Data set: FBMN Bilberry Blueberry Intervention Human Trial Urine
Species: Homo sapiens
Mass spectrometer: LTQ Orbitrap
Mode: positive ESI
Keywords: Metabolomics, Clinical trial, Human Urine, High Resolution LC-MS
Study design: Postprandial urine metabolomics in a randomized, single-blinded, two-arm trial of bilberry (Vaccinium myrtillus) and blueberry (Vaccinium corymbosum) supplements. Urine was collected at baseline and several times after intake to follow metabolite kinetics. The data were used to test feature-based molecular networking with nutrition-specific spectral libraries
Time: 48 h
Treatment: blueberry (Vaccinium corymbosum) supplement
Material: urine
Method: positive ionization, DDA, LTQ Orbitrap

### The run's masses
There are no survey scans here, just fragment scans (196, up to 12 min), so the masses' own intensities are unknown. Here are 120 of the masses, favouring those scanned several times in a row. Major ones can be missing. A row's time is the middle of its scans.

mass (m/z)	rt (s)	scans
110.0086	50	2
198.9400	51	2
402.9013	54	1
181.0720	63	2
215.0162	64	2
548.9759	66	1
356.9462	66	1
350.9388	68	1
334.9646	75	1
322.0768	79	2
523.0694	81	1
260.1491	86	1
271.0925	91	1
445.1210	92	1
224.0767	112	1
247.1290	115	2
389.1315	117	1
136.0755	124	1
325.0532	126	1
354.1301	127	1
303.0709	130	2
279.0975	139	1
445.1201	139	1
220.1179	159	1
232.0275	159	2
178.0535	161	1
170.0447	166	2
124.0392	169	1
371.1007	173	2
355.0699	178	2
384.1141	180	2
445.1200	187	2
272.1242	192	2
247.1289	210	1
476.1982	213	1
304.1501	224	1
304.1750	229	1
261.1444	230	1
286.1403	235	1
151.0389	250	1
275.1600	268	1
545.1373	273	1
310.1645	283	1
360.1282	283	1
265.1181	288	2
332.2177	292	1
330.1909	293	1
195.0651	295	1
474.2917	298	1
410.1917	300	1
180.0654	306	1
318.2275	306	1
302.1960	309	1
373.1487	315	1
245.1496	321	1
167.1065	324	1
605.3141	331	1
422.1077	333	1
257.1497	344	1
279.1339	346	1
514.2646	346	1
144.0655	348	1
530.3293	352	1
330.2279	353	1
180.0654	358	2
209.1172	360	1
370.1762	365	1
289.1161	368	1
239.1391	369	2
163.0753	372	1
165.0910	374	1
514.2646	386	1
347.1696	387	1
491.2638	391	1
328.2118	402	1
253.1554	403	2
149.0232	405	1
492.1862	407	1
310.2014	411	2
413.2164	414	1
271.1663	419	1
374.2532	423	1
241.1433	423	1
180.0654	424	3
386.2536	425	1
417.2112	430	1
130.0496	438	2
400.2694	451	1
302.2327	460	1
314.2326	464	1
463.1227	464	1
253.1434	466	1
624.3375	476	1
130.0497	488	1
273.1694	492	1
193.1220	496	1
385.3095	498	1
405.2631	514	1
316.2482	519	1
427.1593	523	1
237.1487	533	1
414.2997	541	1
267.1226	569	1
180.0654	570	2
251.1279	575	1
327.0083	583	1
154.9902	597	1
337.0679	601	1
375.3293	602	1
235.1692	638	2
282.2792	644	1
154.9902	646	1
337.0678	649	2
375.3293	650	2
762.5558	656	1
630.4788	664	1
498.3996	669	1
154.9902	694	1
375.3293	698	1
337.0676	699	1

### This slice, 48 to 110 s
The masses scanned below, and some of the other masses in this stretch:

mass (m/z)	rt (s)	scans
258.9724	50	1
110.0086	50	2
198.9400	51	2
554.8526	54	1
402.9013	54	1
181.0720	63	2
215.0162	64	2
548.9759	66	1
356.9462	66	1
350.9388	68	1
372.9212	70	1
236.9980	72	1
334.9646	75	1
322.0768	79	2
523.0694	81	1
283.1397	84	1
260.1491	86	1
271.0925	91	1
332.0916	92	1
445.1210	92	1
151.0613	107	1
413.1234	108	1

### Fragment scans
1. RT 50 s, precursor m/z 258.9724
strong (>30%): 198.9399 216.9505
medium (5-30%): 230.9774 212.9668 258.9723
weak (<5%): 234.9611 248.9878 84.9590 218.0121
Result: Reads as inorganic or metal-containing ion.

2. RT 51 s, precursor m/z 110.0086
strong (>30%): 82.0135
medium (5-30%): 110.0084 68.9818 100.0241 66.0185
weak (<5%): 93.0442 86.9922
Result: Likely magnesium adduct ion: MgC3H4NO2+.

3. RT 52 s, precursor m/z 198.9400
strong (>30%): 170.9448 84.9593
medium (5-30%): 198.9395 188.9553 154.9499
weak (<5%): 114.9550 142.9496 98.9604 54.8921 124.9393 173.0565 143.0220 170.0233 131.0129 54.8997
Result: Reads as inorganic or metal-containing ion.

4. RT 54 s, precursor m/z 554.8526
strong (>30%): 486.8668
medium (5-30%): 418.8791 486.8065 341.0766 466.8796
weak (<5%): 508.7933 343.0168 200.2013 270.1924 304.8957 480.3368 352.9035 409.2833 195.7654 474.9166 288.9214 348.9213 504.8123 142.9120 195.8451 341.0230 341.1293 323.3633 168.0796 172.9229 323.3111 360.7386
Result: Reads as inorganic or metal-containing ion.

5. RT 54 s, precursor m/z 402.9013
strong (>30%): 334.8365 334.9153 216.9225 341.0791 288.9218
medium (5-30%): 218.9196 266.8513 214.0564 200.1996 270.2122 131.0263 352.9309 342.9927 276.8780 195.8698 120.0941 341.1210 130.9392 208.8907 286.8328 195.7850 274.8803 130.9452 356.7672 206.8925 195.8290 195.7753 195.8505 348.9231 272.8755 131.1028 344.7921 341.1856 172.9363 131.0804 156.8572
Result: Reads as inorganic or metal-containing ion.

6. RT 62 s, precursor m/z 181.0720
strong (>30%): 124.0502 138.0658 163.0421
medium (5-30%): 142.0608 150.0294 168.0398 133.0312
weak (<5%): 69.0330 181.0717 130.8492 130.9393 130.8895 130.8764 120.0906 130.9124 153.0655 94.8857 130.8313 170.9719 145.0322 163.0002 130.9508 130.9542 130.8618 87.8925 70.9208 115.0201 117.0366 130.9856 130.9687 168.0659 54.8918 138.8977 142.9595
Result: Fragment formulas: 150.0294 C6H4N3O2+, 142.0608 C5H8N3O2+, 138.0658 C6H8N3O+, 124.0502 C5H6N3O+, 69.0330 C4H5O+. Likely formula C7H8N4O2 ([M+H]+, ion C7H9N4O2+).
Ranked candidates for C7H8N4O2 [M+H]+: 1-methyl-8-methylidene-7,9-dihydro-3H-purine-2,6-dione, C=C1Nc2[nH]c(=O)n(C)c(=O)c2N1: 0.08; Paraxanthine, Cn1c(O)nc2ncn(C)c2c1=O: 0.07; 1,9-dimethyl-3H-purine-2,6-dione, Cn1c(=O)[nH]c2c(ncn2C)c1=O: 0.05; 1-methyl-4a,8a-dihydropteridine-2,4-dione, CN1C(=O)NC(=O)C2N=CC=NC21: 0.05; something else: 0.75

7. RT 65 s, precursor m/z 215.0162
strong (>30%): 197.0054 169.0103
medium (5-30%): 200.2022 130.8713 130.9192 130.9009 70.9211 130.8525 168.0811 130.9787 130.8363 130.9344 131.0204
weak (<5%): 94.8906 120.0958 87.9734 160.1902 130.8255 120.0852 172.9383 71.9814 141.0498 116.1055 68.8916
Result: Losses from the precursor: H2O to 197.0054, CH2O2 to 169.0103. Tentatively Citric acid, O=C(O)CC(O)(CC(=O)O)C(=O)O (C6H8O7, [M+Na]+). A better scan would help confirm this.
Ranked candidates for C6H8O7 [M+Na]+: Citric acid, O=C(O)CC(O)(CC(=O)O)C(=O)O: 0.53; Isocitric acid, O=C(O)CC(C(=O)O)C(O)C(=O)O: 0.13; Glucaro-1,4-lactone, O=C1OC(C(O)C(=O)O)C(O)C1O: 0.05; 3-hydroxypropane-1,1,3-tricarboxylic acid, O=C(O)C(O)CC(C(=O)O)C(=O)O: 0.03; 5-dehydro-4-deoxy-glucaric acid, O=C(O)C(=O)CC(O)C(O)C(=O)O: 0.03; something else: 0.23

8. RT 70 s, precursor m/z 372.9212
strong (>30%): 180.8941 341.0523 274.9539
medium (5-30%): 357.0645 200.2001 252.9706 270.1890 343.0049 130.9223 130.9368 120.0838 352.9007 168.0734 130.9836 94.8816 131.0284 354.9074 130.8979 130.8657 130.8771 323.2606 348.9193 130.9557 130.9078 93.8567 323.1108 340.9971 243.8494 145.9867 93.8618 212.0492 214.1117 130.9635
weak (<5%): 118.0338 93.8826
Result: Reads as inorganic or metal-containing ion.

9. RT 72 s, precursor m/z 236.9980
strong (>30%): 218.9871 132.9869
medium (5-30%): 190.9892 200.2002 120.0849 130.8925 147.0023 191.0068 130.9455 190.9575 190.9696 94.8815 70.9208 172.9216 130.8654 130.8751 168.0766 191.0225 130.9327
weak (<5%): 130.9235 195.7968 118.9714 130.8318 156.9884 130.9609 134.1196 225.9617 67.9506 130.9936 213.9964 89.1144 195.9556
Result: Reads as inorganic or metal-containing ion.

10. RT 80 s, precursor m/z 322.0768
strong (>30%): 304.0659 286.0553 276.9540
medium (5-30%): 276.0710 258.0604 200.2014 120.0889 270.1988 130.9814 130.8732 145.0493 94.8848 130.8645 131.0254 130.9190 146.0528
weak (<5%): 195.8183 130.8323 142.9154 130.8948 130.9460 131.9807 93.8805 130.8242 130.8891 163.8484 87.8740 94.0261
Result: Losses from the precursor: H2O to 304.0659, 2 H2O to 286.0553, CH2O2 to 276.0710, CH2O2 + H2O to 258.0604. Best ion formula, uncertain: C11H16NO10+. A better scan would help confirm this.

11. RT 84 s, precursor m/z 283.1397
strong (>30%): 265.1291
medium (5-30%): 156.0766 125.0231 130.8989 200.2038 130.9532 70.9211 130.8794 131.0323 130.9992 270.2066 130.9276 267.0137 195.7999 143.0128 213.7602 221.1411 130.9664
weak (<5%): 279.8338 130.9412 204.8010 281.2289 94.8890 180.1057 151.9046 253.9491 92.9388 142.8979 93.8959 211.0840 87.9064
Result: Losses from the precursor: H2O to 265.1291. Assigned ions: 265.1291 C12H17N4O3+, 156.0766 C6H10N3O2+, 125.0231 C6H5O3+. Best ion formula, uncertain: C12H19N4O4+.

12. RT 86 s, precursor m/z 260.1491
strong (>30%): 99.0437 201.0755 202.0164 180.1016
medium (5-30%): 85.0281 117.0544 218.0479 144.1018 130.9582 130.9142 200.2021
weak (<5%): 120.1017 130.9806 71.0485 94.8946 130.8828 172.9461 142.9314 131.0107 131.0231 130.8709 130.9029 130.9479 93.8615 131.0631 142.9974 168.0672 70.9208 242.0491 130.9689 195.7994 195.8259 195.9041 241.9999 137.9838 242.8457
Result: Losses from the precursor: C3H9N to 201.0755. Fragments: 201.0755 C9H13O5+, 180.1016 C10H14NO2+, 144.1018 C7H14NO2+, 117.0544 C5H9O3+, 99.0437 C5H7O2+, 85.0281 C4H5O2+. A weak lead: CAR 5:1;O, C12H21NO5, [M+H]+.

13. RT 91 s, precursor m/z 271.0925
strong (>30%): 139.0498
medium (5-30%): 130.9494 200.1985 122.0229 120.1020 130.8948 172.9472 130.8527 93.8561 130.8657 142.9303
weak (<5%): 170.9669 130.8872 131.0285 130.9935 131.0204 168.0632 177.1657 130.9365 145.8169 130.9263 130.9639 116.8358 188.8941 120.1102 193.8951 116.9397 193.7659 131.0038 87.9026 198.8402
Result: Losses from the precursor: C5H8O4 to 139.0498. Peaks explained: 139.0498 C6H7N2O2+, 122.0229 C6H4NO2+. Best ion formula, uncertain: C11H15N2O6+.

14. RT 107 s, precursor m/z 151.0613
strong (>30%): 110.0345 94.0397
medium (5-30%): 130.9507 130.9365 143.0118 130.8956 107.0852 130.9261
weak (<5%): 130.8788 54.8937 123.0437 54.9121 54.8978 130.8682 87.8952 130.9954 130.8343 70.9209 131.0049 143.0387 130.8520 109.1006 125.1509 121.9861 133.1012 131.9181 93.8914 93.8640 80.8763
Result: Peaks explained: 110.0345 C4H4N3O+, 94.0397 C4H4N3+. Composition C6H7N4O+; not identified further.

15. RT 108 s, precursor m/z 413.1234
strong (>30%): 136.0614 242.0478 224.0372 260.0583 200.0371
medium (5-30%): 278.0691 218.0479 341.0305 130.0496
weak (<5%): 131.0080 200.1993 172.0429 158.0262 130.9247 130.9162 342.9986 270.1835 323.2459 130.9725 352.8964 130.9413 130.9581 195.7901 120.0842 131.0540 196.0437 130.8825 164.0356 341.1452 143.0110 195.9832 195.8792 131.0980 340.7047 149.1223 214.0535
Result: Fragments: 242.0478 C10H12NO4S+, 224.0372 C10H10NO3S+, 136.0614 C5H6N5+. Likely formula C15H20N6O6S ([M+H]+, ion C15H21N6O6S+).
Ranked candidates for C15H20N6O6S [M+H]+: CC(=O)NC(CSCC1OC(n2cnc3c(N)ncnc32)C(O)C1O)C(=O)O (in silico): 0.19; something else: 0.81

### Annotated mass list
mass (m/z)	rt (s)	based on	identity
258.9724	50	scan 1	probably an inorganic or metal-containing ion
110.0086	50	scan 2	probably a magnesium adduct ion
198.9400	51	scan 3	probably an inorganic or metal-containing ion
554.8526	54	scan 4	probably an inorganic or metal-containing ion
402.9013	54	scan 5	probably an inorganic or metal-containing ion
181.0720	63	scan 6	probably C7H8N4O2 [M+H]+
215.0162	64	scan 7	tentatively Citric acid, C6H8O7 [M+Na]+
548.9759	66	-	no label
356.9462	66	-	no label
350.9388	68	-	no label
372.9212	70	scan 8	probably an inorganic or metal-containing ion
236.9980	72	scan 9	probably an inorganic or metal-containing ion
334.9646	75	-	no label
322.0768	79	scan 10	tentatively C11H16NO10+
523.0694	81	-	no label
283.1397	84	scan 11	tentatively C12H19N4O4+
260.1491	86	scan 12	tentatively CAR 5:1;O, C12H21NO5 [M+H]+
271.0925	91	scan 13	tentatively C11H15N2O6+
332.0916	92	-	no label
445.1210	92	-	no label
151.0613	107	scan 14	C6H7N4O+
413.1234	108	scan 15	probably C15H20N6O6S [M+H]+